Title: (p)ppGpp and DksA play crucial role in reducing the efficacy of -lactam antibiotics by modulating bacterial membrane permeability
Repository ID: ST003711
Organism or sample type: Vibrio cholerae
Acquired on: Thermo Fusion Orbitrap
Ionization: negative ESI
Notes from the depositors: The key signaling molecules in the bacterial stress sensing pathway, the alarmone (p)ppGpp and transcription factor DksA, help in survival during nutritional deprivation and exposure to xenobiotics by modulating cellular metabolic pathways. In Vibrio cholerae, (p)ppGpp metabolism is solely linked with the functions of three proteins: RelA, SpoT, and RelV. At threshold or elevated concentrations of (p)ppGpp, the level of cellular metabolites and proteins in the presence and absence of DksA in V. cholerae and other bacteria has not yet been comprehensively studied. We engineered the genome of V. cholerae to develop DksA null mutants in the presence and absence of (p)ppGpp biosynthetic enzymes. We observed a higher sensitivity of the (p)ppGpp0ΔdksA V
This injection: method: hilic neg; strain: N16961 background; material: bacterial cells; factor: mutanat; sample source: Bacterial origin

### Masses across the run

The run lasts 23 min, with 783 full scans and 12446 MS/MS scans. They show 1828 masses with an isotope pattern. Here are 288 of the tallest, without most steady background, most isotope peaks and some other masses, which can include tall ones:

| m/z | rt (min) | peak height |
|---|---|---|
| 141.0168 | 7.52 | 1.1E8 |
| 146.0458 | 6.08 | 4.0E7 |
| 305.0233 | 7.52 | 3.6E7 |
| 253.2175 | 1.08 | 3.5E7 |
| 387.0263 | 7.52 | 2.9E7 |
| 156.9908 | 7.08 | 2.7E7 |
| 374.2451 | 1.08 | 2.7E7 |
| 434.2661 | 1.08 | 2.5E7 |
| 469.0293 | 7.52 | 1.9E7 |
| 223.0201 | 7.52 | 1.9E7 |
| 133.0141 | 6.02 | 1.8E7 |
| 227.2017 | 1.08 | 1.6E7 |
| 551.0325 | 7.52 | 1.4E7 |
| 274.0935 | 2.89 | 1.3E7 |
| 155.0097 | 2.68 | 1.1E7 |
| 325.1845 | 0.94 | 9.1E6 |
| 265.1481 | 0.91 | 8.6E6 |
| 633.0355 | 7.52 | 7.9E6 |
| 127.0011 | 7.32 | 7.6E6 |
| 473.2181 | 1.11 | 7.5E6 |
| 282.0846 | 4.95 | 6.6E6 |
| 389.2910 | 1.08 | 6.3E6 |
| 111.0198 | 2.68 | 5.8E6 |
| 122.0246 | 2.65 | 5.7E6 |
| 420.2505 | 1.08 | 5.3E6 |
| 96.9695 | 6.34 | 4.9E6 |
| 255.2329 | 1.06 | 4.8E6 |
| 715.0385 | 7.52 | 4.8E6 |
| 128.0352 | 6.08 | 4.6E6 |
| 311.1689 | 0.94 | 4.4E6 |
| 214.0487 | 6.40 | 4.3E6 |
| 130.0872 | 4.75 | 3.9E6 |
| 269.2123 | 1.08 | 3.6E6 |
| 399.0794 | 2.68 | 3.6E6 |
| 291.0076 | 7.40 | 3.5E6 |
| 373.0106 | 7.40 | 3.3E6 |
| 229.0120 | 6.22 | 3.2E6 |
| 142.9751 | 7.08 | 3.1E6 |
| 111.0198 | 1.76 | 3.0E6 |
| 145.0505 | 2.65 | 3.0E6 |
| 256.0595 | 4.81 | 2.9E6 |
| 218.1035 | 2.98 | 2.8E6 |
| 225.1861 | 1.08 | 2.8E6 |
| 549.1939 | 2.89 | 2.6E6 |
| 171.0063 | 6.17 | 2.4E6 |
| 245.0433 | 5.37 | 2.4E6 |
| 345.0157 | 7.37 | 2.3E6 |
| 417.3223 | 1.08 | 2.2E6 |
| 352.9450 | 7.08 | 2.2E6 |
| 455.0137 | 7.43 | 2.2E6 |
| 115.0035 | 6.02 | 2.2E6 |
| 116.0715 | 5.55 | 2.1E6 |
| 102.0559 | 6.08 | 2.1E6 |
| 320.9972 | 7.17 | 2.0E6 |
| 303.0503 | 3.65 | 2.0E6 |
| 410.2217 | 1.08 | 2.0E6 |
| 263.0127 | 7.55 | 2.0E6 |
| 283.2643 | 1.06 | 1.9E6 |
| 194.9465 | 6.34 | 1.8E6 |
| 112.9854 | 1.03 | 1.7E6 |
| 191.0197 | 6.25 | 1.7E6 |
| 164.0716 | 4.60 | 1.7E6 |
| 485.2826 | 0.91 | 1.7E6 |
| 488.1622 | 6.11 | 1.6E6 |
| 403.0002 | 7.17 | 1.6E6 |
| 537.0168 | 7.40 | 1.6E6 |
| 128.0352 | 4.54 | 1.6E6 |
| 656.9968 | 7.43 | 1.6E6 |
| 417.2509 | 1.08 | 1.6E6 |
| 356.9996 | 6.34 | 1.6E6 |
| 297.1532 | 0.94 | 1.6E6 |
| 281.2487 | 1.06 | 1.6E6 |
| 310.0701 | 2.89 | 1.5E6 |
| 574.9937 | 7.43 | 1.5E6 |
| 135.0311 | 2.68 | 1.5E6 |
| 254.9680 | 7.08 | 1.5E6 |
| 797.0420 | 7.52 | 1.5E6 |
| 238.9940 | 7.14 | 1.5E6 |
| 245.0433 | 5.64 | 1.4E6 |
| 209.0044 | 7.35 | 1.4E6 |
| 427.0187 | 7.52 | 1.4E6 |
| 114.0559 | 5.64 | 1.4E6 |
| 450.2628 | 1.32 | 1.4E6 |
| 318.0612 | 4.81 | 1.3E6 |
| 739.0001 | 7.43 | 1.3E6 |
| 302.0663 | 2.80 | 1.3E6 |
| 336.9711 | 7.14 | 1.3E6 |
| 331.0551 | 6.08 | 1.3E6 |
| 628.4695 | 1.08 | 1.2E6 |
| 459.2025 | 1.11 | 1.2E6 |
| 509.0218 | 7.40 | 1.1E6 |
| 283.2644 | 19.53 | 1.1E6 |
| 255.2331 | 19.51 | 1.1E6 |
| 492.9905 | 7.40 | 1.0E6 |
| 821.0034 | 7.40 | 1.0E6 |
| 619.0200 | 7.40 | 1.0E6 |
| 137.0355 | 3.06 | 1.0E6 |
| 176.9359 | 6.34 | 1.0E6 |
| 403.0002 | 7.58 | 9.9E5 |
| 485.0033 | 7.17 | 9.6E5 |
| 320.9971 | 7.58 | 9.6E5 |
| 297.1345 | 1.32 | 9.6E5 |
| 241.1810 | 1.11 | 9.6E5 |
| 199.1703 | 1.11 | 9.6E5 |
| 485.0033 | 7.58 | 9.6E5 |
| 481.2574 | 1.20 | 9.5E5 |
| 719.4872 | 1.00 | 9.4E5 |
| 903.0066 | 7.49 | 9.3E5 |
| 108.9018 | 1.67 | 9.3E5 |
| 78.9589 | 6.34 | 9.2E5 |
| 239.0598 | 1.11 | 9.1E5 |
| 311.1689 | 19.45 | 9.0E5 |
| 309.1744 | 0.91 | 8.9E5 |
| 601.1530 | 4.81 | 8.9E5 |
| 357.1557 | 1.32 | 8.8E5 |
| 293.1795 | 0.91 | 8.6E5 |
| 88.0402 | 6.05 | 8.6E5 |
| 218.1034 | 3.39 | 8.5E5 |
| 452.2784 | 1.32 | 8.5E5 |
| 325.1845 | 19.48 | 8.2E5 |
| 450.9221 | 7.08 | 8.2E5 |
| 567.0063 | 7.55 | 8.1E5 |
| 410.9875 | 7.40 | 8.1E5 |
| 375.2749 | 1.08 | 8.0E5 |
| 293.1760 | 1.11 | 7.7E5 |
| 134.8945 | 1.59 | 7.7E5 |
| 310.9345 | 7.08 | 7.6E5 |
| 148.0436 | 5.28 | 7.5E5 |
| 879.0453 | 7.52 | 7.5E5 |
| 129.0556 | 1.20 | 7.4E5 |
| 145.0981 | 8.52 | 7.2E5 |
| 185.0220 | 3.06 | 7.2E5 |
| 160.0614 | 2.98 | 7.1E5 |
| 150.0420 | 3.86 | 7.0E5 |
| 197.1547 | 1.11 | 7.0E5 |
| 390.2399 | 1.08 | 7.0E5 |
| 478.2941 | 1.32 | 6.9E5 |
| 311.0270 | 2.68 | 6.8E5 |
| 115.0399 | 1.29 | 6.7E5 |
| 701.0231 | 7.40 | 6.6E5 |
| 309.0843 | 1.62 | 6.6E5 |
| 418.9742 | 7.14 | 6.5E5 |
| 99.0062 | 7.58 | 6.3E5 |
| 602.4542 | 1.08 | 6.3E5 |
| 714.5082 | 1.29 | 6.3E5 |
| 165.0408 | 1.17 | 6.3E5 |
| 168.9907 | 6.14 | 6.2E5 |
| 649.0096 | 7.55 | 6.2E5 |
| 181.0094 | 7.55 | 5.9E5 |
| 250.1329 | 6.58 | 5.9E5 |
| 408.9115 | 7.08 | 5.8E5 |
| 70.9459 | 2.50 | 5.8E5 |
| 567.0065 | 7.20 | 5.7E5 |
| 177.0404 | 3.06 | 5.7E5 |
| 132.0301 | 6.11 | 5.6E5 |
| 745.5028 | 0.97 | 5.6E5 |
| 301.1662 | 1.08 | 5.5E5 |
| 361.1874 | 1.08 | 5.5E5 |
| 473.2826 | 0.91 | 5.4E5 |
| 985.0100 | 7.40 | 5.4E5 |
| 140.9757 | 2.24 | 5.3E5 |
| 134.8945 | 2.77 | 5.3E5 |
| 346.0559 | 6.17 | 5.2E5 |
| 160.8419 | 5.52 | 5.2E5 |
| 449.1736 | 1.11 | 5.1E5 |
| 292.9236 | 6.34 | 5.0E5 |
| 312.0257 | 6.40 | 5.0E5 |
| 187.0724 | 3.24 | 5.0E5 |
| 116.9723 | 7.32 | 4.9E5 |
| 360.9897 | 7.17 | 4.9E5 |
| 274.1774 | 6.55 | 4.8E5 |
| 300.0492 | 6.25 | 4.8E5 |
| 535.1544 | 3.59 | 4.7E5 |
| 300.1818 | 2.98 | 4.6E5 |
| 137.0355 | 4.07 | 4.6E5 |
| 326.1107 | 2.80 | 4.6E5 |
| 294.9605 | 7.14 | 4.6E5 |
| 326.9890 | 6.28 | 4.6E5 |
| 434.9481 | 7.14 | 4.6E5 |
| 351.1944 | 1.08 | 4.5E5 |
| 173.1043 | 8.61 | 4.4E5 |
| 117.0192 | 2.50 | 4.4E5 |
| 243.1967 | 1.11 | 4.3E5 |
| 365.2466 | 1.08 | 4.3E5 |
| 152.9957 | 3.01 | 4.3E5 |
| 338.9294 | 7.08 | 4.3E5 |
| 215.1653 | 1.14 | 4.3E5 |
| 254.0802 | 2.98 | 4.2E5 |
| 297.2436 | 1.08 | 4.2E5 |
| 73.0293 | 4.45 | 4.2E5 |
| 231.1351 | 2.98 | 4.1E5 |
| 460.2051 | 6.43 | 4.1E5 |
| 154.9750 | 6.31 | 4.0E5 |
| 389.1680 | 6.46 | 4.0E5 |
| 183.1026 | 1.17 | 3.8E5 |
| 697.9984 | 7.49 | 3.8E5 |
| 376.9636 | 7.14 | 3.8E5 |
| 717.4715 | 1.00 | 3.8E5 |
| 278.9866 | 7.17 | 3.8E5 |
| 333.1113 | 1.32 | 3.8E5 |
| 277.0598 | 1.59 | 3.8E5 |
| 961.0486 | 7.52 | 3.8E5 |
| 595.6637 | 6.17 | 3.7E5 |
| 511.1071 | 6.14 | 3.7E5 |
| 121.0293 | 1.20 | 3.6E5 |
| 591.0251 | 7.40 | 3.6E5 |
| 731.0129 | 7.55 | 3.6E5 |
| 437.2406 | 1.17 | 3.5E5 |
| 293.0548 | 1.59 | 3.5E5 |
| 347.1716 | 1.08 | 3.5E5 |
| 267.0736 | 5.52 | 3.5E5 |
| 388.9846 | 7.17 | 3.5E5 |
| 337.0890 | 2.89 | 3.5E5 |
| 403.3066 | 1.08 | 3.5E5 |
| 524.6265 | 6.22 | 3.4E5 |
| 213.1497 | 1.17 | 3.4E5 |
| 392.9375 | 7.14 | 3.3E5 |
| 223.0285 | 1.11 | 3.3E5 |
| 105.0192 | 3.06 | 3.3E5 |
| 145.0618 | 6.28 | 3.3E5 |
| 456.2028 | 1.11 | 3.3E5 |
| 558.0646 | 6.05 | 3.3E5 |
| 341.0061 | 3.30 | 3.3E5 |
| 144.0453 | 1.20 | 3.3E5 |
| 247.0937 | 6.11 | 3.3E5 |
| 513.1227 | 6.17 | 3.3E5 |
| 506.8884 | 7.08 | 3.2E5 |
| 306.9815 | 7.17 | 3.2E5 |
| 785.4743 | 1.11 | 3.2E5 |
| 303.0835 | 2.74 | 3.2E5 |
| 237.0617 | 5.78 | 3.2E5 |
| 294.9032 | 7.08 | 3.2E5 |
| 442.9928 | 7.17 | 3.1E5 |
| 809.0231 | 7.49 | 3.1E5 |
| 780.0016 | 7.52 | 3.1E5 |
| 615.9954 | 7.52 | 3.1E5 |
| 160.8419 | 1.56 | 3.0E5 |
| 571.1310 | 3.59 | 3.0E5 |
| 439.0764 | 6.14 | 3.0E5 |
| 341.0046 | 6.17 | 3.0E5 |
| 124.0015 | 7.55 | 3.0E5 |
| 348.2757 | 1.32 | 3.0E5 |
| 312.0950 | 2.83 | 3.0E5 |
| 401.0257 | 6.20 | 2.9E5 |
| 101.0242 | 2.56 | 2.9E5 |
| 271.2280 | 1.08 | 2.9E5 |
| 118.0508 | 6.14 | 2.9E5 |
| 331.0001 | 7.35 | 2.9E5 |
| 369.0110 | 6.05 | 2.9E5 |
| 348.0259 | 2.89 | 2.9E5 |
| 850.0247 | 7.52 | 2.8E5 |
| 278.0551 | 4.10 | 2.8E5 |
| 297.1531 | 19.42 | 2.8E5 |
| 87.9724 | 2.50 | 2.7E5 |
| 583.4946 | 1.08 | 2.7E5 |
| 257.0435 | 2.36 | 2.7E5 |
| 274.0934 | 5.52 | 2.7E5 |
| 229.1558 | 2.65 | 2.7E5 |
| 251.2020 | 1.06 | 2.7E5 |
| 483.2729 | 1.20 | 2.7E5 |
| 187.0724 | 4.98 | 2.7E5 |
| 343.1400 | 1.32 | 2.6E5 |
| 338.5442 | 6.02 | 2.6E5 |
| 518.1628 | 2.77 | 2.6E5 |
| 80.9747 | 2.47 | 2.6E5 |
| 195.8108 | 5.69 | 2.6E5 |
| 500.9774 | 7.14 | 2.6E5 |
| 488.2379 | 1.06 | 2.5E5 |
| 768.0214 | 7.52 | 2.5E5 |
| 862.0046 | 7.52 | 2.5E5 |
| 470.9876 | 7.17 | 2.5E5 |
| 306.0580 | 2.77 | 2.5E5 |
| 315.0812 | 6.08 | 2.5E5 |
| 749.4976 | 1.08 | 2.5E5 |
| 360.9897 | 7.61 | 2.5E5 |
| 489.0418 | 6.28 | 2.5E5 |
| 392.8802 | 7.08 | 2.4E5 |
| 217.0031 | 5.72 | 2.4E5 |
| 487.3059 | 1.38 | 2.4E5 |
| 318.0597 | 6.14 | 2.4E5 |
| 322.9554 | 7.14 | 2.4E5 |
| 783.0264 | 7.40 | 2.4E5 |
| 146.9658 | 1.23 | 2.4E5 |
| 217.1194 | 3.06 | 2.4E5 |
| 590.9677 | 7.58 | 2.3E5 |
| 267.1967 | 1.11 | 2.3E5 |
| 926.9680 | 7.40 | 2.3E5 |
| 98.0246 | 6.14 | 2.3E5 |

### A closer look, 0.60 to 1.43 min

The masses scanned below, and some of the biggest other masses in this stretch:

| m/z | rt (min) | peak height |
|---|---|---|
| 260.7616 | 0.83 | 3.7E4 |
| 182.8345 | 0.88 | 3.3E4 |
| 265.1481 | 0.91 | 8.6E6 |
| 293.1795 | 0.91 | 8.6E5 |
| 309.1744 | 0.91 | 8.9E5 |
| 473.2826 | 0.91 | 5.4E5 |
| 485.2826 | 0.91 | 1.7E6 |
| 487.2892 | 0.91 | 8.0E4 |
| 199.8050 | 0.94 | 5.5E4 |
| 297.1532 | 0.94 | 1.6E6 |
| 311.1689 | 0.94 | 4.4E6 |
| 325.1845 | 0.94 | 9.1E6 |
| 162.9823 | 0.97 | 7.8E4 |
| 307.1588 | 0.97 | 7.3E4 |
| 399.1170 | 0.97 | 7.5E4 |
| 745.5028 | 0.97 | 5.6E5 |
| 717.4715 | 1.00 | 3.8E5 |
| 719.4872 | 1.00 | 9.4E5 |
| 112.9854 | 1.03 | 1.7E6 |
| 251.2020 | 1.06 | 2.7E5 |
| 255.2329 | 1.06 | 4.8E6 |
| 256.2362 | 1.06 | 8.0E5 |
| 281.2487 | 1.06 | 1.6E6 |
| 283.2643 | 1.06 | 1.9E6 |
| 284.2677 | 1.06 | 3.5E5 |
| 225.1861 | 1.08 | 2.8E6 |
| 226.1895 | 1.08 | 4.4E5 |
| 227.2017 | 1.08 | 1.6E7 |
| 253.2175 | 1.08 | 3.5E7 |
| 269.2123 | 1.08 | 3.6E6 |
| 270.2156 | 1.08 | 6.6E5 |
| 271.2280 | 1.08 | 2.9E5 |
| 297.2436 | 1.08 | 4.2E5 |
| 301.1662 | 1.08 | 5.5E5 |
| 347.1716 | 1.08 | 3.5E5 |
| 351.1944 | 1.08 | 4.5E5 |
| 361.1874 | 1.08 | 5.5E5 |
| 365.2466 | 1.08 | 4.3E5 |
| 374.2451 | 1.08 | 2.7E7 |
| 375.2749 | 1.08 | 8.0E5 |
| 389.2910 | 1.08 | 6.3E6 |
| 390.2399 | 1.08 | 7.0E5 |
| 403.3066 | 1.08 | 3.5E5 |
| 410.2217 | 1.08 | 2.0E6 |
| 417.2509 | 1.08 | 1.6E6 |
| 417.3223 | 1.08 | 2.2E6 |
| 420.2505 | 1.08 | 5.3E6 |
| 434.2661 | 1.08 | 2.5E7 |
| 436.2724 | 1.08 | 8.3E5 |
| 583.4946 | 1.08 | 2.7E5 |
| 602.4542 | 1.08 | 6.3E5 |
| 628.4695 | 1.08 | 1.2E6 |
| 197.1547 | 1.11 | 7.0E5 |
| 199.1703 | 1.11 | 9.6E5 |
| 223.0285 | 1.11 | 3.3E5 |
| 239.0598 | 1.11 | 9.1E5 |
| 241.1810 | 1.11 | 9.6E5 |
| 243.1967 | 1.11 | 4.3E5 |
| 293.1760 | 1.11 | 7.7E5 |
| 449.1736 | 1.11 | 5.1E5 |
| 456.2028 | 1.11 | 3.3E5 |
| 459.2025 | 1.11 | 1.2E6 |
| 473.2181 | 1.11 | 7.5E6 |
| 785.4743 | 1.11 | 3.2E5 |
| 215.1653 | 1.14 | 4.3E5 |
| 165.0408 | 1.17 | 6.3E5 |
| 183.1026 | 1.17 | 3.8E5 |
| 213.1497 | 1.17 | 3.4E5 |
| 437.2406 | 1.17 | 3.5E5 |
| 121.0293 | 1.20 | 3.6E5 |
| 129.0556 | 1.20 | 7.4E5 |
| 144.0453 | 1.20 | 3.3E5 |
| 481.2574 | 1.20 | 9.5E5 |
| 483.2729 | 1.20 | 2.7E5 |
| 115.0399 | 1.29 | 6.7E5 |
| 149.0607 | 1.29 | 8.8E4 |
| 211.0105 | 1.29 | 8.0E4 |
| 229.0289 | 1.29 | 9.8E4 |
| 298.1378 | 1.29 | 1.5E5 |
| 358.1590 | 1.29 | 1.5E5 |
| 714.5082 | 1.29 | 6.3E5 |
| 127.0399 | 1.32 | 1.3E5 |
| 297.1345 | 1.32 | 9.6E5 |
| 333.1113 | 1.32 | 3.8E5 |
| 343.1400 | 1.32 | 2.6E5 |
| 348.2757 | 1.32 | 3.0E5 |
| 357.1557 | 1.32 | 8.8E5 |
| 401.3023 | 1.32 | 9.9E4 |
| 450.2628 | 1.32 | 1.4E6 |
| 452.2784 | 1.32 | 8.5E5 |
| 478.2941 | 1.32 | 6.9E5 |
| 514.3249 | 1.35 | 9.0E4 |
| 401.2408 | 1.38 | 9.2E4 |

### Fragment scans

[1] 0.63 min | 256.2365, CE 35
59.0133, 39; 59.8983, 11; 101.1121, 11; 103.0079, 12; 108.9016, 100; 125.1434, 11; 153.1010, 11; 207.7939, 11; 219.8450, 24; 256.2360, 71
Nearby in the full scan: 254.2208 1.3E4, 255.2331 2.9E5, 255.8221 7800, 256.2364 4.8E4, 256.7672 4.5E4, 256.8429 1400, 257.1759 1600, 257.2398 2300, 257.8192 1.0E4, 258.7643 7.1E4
Ion formula C16H31O2-; adduct and structure open. What was isolated is the M+1 isotope of that ion. The spectrum may be mixed.

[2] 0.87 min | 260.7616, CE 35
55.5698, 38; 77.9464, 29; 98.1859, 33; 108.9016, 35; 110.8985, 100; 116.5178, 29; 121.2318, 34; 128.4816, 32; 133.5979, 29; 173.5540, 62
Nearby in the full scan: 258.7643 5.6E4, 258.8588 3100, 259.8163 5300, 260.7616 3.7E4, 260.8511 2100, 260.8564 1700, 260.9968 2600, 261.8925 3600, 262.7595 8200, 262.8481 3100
Reads as inorganic or metal-containing ion. A better scan would help confirm this. Confidence 0.78.

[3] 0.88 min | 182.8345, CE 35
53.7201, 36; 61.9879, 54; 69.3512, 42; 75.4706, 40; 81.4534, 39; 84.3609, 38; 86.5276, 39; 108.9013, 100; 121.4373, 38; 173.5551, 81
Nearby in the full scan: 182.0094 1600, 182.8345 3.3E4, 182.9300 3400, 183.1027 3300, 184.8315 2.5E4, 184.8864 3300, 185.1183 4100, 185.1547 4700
Reads as inorganic or metal-containing ion. A better scan would help confirm this. Confidence 0.78.

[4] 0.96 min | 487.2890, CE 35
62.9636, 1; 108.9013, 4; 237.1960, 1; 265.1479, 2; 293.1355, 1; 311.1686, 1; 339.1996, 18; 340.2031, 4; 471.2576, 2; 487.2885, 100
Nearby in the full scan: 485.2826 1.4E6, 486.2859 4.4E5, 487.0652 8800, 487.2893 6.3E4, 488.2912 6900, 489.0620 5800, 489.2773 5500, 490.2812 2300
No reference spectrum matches. Ranked ion formulas (unconfirmed): C23H44N4O3PS-, score 0.21.

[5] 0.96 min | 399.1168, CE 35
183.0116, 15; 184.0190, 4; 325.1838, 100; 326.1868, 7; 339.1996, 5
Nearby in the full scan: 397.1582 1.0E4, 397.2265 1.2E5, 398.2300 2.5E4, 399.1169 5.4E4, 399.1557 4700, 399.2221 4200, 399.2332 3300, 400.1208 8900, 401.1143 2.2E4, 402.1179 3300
Likely copper adduct ion: CuC18H28N2O2S-. Confidence 0.56.

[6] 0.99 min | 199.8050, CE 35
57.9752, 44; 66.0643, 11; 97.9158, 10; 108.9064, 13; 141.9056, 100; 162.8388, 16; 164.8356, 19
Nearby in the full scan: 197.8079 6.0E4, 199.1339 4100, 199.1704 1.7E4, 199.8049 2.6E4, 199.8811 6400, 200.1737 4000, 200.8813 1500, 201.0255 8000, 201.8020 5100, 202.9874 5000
Reads as inorganic or metal-containing ion. Confidence 0.65. The spectrum may be mixed.

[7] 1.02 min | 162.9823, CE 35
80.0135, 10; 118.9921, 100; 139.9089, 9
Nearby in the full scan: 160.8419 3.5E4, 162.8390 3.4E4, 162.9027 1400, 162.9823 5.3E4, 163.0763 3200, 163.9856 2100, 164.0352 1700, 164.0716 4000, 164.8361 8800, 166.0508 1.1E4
[M-H]- of C3HF5O2; best candidate, uncertain: PFPrA, O=C(O)C(F)(F)C(F)(F)F. A better scan would help confirm this. Confidence 0.58.
Peak assignments:
- 118.9921 C2F5- loss of CO2
Possible structures for C3HF5O2 [M-H]- (probability):
- PFPrA, O=C(O)C(F)(F)C(F)(F)F: 0.58
- something else: 0.42

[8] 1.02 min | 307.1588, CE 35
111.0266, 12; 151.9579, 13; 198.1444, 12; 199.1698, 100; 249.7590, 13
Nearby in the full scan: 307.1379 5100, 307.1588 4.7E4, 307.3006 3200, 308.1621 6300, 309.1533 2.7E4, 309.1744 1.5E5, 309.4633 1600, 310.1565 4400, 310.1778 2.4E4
C14H27O5S-; most likely C14H28O5S as [M-H]-. No structure assigned. A better scan would help confirm this. Confidence 0.92.
Peak assignments:
- 111.0266 C6H7S-
- 199.1698 C12H23O2- loss of C2H4O3S
Possible structures for C14H28O5S [M-H]- (probability):
- 2-dodecanoyloxyethanesulfonic acid, CCCCCCCCCCCC(=O)OCCS(=O)(=O)O: 0.43
- something else: 0.57

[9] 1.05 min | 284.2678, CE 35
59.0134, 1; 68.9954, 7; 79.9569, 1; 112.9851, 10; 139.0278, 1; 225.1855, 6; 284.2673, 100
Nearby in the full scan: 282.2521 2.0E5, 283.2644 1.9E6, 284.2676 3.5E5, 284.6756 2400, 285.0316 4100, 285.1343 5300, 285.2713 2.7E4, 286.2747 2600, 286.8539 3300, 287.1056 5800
Ion formula C18H35O2-; adduct and structure open. What was isolated is the M+1 isotope of that ion.

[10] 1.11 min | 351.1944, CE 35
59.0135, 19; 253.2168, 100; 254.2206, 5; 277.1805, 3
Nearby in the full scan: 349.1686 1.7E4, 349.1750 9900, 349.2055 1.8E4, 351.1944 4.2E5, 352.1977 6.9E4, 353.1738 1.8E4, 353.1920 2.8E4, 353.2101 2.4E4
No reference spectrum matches. Ranked ion formulas (unconfirmed): C16H32O6P-, score 0.87. If C16H32O6P-: peaks explained: 253.2168 C16H29O2-, 59.0135 C2H3O2-. Losses from the precursor: H3PO4 to 253.2168.

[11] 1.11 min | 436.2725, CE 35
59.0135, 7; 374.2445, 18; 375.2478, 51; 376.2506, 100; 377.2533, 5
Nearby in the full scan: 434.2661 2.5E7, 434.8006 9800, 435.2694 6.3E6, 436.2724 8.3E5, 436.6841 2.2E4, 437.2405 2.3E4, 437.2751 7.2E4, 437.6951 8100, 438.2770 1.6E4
Best ion formula, uncertain: C23H36N3O5-. What was isolated is the M+2 isotope of that ion.

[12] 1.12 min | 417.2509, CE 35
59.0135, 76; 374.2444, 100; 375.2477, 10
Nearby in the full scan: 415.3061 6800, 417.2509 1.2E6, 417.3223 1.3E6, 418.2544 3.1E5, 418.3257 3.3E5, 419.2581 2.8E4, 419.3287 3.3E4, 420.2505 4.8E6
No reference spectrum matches. Ranked ion formulas (unconfirmed): C22H33N4O4-, score 0.78. If right, neutral C22H34N4O4, [M-H]-. If C22H33N4O4-: assigned ions: 374.2444 C21H32N3O3-, 59.0135 C2H3O2-. Losses from the precursor: HNCO to 374.2444. The spectrum may be mixed.

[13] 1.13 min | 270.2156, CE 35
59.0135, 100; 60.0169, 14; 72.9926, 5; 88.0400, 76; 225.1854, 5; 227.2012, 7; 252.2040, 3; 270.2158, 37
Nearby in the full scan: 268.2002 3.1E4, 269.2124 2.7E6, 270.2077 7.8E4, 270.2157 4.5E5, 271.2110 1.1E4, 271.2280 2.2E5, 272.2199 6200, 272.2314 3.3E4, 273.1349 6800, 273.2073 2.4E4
Ion formula C16H29O3-; adduct and structure open. What was isolated is the M+1 isotope of that ion. Confidence 0.96.

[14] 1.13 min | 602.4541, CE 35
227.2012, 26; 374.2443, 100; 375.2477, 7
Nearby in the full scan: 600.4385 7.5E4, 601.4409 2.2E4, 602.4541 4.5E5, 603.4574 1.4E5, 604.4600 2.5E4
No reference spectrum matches. Ranked ion formulas (unconfirmed): C35H60N3O5-, score 0.59. If right, neutral C35H61N3O5, [M-H]-. If C35H60N3O5-: fragments: 374.2443 C21H32N3O3-, 227.2012 C14H27O2-.

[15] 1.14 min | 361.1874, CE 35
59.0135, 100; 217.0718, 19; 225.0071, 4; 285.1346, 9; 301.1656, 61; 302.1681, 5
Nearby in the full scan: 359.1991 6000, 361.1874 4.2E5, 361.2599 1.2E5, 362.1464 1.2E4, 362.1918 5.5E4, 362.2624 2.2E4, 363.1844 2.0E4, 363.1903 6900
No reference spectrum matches. Formula: undetermined. Losses from the precursor: C2H4O2 to 301.1656.

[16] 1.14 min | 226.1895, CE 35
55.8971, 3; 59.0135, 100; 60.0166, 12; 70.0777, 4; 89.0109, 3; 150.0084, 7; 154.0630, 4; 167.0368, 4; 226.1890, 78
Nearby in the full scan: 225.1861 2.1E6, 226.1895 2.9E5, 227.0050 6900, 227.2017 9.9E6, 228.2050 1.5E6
C14H25O2-; most likely C14H26O2 as [M-H]-. No structure assigned. Confidence 0.92. Class: Fatty Acyls. What was isolated is the M+1 isotope of that ion.

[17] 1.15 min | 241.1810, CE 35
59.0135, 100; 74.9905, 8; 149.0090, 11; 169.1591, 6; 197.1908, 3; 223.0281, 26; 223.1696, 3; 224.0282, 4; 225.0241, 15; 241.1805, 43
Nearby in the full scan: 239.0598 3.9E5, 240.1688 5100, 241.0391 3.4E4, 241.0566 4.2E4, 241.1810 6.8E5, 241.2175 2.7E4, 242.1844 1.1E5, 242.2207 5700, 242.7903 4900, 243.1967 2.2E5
C14H25O3-; most likely C14H26O3 as [M-H]-. No structure assigned. Confidence 0.76.
Peak assignments:
- 59.0135 C2H3O2- loss of C12H22O
- 169.1591 C11H21O- loss of C3H4O2
- 241.1805 C14H25O3- (precursor)

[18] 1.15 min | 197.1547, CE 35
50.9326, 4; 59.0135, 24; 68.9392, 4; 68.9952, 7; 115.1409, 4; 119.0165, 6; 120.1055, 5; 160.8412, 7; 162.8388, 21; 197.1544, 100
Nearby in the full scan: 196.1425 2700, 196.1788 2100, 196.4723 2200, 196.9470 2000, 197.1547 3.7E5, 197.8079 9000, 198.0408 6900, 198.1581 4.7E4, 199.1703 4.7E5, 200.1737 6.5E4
A weak lead: FA 12:1, C12H22O2, [M-H]-.

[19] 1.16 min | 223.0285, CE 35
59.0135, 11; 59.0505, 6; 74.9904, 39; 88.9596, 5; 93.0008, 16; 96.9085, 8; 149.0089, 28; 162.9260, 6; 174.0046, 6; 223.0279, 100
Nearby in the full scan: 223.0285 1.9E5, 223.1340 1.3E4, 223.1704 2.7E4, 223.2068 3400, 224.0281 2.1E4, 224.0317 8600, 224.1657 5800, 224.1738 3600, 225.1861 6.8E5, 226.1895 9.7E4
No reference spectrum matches. Ranked ion formulas (unconfirmed): C7H11O6S-, score 0.72. If right, neutral C7H12O6S, [M-H]-. If C7H11O6S-: assigned ions: 149.0089 C4H5O6-, 93.0008 C2H5O2S-, 74.9904 C2H3OS-, 59.0505 C3H7O-, 59.0135 C2H3O2-.

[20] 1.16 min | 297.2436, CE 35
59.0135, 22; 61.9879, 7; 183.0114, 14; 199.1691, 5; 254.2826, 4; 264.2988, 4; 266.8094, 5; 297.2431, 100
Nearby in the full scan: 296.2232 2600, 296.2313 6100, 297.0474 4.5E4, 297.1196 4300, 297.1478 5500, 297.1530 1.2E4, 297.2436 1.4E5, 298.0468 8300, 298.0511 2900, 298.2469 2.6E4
Best ion formula, uncertain: C18H33O3-.

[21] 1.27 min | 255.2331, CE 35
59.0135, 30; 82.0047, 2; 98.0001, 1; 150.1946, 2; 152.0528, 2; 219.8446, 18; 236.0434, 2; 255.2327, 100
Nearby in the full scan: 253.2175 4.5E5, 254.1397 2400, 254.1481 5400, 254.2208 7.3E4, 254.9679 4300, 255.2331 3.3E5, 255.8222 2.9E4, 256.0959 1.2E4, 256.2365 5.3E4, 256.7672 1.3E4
Ion formula C16H31O2-; adduct and structure open. Possibly formed in the source. Confidence 0.94.
Peak assignments:
- 59.0135 C2H3O2- loss of C14H28
- 255.2327 C16H31O2- (precursor)

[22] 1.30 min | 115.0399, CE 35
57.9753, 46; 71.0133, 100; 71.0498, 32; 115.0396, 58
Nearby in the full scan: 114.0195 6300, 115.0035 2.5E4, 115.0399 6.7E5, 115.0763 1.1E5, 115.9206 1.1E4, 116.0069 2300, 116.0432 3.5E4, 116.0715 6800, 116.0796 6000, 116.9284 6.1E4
C5H7O3-; most likely C5H8O3 as [M-H]-. No structure assigned. Confidence 0.91.
Peak assignments:
- 71.0133 C3H3O2- loss of C2H4O
- 71.0498 C4H7O- loss of CO2
- 115.0396 C5H7O3- (precursor)
Possible structures for C5H8O3 [M-H]- (probability):
- 4-methyloxetane-2-carboxylic acid, CC1CC(C(=O)O)O1: 0.05
- 3-ethenoxypropanoic acid, C=COCCC(=O)O: 0.04
- Hydroxyethyl acrylate, C=CC(=O)OCCO: 0.04
- something else: 0.87

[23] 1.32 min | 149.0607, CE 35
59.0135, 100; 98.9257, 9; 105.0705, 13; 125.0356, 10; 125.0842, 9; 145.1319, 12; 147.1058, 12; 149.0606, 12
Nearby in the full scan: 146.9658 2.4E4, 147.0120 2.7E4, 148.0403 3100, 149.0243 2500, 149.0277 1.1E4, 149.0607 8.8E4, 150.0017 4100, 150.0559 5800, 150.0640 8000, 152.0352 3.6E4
Ion formula C9H9O2-; adduct and structure open. Confidence 0.93.
Peak assignments:
- 59.0135 C2H3O2- loss of C7H6
- 105.0705 C8H9- loss of CO2
- 149.0606 C9H9O2- (precursor)

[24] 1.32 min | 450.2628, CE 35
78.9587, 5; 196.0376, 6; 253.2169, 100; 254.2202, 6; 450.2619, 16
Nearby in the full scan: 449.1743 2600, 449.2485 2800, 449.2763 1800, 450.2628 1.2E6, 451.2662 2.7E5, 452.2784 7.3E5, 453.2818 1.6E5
Level 3: LPE 16:1 | C21H42NO7P | [M-H]-.
Peak assignments:
- 78.9587 O3P-
- 196.0376 C5H11NO5P-
- 253.2169 C16H29O2- loss of C5H12NO5P
- 450.2619 C21H41NO7P- (precursor)

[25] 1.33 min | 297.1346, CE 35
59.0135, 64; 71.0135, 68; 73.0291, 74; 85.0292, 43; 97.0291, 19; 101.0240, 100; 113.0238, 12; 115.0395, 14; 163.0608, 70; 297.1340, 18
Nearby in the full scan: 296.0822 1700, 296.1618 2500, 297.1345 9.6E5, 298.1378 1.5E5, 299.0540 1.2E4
Ion formula C15H21O6-; adduct and structure open. Confidence 1.00.
Peak assignments:
- 59.0135 C2H3O2-
- 71.0135 C3H3O2-
- 73.0291 C3H5O2-
- 85.0292 C4H5O2-
- 97.0291 C5H5O2-
- 101.0240 C4H5O3- loss of C11H16O3
- 113.0238 C5H5O3- loss of C10H16O3
- 115.0395 C5H7O3- loss of C10H14O3
- 163.0608 C6H11O5- loss of C9H10O
- 297.1340 C15H21O6- (precursor)

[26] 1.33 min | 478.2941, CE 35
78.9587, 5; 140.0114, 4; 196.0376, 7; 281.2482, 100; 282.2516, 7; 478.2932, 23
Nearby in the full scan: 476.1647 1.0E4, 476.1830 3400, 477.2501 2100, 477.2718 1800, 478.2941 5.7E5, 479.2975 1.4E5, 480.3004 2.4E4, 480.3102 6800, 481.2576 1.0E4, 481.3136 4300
lysophosphatidylethanolamine; LPE 18:1; C23H46NO7P; [M-H]-. The chain is known only by its carbons and double bonds.
Peak assignments:
- 78.9587 O3P-
- 196.0376 C5H11NO5P-
- 281.2482 C18H33O2- loss of C5H12NO5P
- 478.2932 C23H45NO7P- (precursor)

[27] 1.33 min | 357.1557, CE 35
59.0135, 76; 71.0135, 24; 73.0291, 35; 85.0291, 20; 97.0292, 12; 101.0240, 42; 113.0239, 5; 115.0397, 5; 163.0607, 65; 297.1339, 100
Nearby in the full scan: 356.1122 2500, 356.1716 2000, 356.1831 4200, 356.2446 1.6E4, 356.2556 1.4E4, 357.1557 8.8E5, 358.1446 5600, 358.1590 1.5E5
Ion formula C17H25O8-; adduct and structure open. Confidence 1.00.
Peak assignments:
- 59.0135 C2H3O2-
- 71.0135 C3H3O2-
- 73.0291 C3H5O2-
- 85.0291 C4H5O2-
- 97.0292 C5H5O2-
- 101.0240 C4H5O3-
- 113.0239 C5H5O3-
- 115.0397 C5H7O3-
- 163.0607 C6H11O5- loss of C11H14O3
- 297.1339 C15H21O6- loss of C2H4O2

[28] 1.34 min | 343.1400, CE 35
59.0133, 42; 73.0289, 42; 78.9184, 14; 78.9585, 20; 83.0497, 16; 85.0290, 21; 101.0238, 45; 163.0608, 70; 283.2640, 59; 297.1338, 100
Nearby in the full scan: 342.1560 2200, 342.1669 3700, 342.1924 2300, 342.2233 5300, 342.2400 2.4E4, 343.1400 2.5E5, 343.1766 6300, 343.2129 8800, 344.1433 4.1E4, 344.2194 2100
Elutes with scan 25, and the two masses fit one molecule, C15H22O6, as [M-H]- there and [M+HCOO]- here. That would make the ion C16H23O8-.
Peak assignments:
- 59.0133 C2H3O2-
- 73.0289 C3H5O2-
- 83.0497 C5H7O-
- 85.0290 C4H5O2-
- 101.0238 C4H5O3-
- 163.0608 C6H11O5- loss of C10H12O3
- 297.1338 C15H21O6- loss of CH2O2

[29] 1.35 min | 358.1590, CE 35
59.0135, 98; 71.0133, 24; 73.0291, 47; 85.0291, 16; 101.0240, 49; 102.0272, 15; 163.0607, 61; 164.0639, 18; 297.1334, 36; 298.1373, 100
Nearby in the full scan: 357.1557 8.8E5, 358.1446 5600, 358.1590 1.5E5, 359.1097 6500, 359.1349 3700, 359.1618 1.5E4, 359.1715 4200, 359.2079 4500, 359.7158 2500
Ion formula C17H25O8-; adduct and structure open. What was isolated is the M+1 isotope of that ion. Confidence 0.98.

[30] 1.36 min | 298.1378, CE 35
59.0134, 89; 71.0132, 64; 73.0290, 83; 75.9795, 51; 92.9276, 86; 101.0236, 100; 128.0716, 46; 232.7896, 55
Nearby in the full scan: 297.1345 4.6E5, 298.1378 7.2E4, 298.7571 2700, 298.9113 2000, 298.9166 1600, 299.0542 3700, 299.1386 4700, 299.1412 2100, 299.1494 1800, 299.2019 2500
C15H21O6-; most likely C15H22O6 as [M-H]-. No structure assigned. What was isolated is the M+1 isotope of that ion. Confidence 0.92.

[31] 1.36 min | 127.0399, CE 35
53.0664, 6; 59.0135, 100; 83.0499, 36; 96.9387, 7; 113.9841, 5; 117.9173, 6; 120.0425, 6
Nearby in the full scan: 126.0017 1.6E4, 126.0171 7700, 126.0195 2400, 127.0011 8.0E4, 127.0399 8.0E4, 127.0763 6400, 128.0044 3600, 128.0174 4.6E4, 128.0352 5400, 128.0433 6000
Ion formula C6H7O3-; adduct and structure open. Confidence 0.93.
Peak assignments:
- 59.0135 C2H3O2- loss of C4H4O
- 83.0499 C5H7O- loss of CO2

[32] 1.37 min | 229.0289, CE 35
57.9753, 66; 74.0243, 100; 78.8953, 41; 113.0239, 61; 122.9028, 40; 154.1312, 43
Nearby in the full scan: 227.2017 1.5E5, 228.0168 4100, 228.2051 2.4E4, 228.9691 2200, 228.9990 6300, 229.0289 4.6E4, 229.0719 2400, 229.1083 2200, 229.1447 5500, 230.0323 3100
Best ion formula, uncertain: C8H9N2O4S-. Confidence 0.75.
Peak assignments:
- 57.9753 CNS- loss of C7H9NO4
- 74.0243 C2H4NO2- loss of C6H5NO2S
- 113.0239 C5H5O3- loss of C3H4N2OS

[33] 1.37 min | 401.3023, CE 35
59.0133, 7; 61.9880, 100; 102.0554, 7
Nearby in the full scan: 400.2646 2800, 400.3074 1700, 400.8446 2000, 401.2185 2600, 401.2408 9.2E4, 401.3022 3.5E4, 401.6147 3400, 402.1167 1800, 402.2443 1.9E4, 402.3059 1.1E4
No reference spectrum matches. Ranked ion formulas (unconfirmed): C21H41N2O5-, score 0.90. If C21H41N2O5-: assigned ions: 102.0554 C4H8NO2-, 59.0133 C2H3O2-. The spectrum may be mixed.

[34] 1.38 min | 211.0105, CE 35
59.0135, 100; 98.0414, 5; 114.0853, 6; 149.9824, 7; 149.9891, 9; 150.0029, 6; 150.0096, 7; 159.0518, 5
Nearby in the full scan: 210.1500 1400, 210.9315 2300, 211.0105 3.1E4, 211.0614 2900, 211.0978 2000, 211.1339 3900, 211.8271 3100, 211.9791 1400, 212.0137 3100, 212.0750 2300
Best ion formula, uncertain: C6H11O4S2-. A better scan would help confirm this. Confidence 0.89.
Peak assignments:
- 59.0135 C2H3O2- loss of C4H8O2S2

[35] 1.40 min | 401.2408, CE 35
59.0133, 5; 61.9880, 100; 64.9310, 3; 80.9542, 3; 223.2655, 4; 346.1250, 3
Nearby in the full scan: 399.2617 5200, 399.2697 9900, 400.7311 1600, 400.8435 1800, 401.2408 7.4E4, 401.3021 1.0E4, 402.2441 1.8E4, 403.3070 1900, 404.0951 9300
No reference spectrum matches. Ranked ion formulas (unconfirmed): C18H33N4O6-, score 0.66.

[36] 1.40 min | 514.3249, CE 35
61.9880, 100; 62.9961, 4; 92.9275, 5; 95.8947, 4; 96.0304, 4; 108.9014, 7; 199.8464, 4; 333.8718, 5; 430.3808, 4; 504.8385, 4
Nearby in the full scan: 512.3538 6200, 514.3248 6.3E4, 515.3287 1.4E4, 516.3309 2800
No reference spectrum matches. Ranked ion formulas (unconfirmed): C23H48NO11-, score 0.15.

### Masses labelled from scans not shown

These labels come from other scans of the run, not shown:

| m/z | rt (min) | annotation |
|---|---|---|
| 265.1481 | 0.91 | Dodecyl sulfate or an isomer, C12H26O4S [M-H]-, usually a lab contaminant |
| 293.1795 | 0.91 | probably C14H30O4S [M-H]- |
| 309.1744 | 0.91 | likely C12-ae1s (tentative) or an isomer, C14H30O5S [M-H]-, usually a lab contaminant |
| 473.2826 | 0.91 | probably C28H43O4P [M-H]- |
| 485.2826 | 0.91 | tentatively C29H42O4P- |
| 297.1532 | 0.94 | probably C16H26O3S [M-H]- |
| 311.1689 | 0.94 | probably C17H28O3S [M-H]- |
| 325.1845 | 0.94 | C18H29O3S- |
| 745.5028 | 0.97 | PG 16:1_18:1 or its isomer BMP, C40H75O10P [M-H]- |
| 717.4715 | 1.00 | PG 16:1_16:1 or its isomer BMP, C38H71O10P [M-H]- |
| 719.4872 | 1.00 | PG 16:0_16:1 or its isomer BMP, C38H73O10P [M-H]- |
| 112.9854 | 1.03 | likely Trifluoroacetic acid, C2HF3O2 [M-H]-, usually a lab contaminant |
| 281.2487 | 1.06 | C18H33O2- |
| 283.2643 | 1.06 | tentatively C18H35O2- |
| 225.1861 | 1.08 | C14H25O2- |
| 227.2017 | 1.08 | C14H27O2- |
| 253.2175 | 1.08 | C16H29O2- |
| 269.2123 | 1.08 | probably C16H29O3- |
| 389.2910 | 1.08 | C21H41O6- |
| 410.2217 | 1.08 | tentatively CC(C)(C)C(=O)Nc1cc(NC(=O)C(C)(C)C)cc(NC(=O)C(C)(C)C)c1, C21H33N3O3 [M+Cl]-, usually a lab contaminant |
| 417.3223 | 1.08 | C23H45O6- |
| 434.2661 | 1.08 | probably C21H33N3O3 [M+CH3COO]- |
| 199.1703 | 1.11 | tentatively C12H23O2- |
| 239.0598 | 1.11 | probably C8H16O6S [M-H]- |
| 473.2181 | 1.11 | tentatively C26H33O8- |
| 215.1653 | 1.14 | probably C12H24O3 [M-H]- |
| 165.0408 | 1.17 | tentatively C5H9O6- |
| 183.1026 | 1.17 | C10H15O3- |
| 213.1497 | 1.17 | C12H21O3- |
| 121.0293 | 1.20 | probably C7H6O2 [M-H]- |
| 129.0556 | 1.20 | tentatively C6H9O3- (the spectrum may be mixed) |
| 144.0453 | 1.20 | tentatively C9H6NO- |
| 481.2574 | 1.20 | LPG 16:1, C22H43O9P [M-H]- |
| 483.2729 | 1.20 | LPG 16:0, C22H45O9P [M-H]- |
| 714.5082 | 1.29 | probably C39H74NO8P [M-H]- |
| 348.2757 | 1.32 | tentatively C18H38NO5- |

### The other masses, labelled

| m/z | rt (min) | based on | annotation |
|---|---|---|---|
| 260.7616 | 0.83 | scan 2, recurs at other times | probably an inorganic or metal-containing ion (perhaps background, or a peak's tail) |
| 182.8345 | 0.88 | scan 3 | probably an inorganic or metal-containing ion |
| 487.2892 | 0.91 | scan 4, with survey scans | probably an isotope peak of 485.2826 |
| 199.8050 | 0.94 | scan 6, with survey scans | probably an isotope peak of 197.8079 |
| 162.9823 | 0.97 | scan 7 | tentatively PFPrA, C3HF5O2 [M-H]- |
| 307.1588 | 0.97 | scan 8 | probably C14H28O5S [M-H]- |
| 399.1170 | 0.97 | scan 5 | probably a copper adduct ion |
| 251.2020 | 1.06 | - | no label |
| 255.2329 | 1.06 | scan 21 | C16H31O2- |
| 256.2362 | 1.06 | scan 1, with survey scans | probably an isotope peak of 255.2329 |
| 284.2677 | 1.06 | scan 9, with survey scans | probably an isotope peak of 283.2643 |
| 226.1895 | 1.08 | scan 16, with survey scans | probably an isotope peak of 225.1861 |
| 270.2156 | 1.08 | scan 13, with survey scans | probably an isotope peak of 269.2123 |
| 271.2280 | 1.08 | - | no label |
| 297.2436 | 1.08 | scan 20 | tentatively C18H33O3- |
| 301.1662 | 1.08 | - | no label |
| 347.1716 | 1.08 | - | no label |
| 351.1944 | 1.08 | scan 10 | no label |
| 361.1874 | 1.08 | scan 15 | no label |
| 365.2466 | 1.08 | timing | probably [M+Cl]- of the molecule that gives 389.2910 (C19H38O4) |
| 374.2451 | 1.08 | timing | probably [M-H]- of the molecule that gives 410.2217 (C21H33N3O3), usually a lab contaminant |
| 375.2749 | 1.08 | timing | probably [M+HCOO]- of the molecule that gives 389.2910 (C19H38O4) |
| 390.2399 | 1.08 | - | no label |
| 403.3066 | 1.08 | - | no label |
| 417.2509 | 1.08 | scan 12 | no label |
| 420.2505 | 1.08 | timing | probably [M+HCOO]- of the molecule that gives 410.2217 (C21H33N3O3), usually a lab contaminant |
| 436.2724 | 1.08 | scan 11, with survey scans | probably an isotope peak of 434.2661 |
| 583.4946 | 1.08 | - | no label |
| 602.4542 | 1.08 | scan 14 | no label |
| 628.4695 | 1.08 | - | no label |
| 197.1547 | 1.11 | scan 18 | tentatively FA 12:1, C12H22O2 [M-H]- |
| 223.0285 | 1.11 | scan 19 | no label |
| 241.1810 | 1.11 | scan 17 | probably C14H26O3 [M-H]- |
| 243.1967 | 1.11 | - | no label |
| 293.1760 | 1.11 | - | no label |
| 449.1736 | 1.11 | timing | probably [M+Cl]- of the molecule that gives 473.2181 (tentatively C24H30O6) |
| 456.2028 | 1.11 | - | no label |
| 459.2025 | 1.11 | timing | probably [M+HCOO]- of the molecule that gives 473.2181 (tentatively C24H30O6) |
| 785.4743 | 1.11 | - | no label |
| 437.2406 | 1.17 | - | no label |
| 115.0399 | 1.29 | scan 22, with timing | C5H7O3-, probably an in-source fragment of the molecule that gives 297.1345 (C15H22O6) |
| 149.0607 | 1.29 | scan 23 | C9H9O2- |
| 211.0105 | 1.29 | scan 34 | tentatively C6H11O4S2- |
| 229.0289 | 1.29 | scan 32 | tentatively C8H9N2O4S- |
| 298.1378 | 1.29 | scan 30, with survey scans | probably an isotope peak of 297.1345 |
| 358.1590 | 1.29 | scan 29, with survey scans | probably an isotope peak of 357.1557 |
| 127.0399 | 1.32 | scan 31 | C6H7O3- |
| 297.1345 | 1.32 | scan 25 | C15H21O6-, which with 343.1400, 333.1113 and 115.0399 fits [M-H]- of C15H22O6 |
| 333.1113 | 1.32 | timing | probably [M+Cl]- of the molecule that gives 297.1345 (C15H22O6) |
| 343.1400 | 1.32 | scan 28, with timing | probably [M+HCOO]- of the molecule that gives 297.1345 (C15H22O6) |
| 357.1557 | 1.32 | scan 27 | C17H25O8- |
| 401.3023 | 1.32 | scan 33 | no label |
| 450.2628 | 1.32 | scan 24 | LPE 16:1, C21H42NO7P [M-H]- |
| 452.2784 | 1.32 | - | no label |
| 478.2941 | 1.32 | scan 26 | LPE 18:1, C23H46NO7P [M-H]- |
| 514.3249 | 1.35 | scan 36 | no label |
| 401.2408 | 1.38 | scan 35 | no label |

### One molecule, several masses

- At 1.08 min, 3 masses probably come from one molecule, tentatively CC(C)(C)C(=O)Nc1cc(NC(=O)C(C)(C)C)cc(NC(=O)C(C)(C)C)c1 (C21H33N3O3), usually a lab contaminant: 410.2217 [M+Cl]-, 374.2451 [M-H]- and 420.2505 [M+HCOO]-.
- At 1.08 min, 3 masses probably come from one molecule, C19H38O4: 389.2910 [M+CH3COO]-, 375.2749 [M+HCOO]- and 365.2466 [M+Cl]-.
- At 1.11 min, 3 masses probably come from one molecule, C24H30O6: 473.2181 [M+CH3COO]-, 459.2025 [M+HCOO]- and 449.1736 [M+Cl]-.
- At 1.32 min, 4 masses probably come from one molecule, C15H22O6: 297.1345 [M-H]-, 343.1400 [M+HCOO]-, 333.1113 [M+Cl]- and 115.0399 fragment.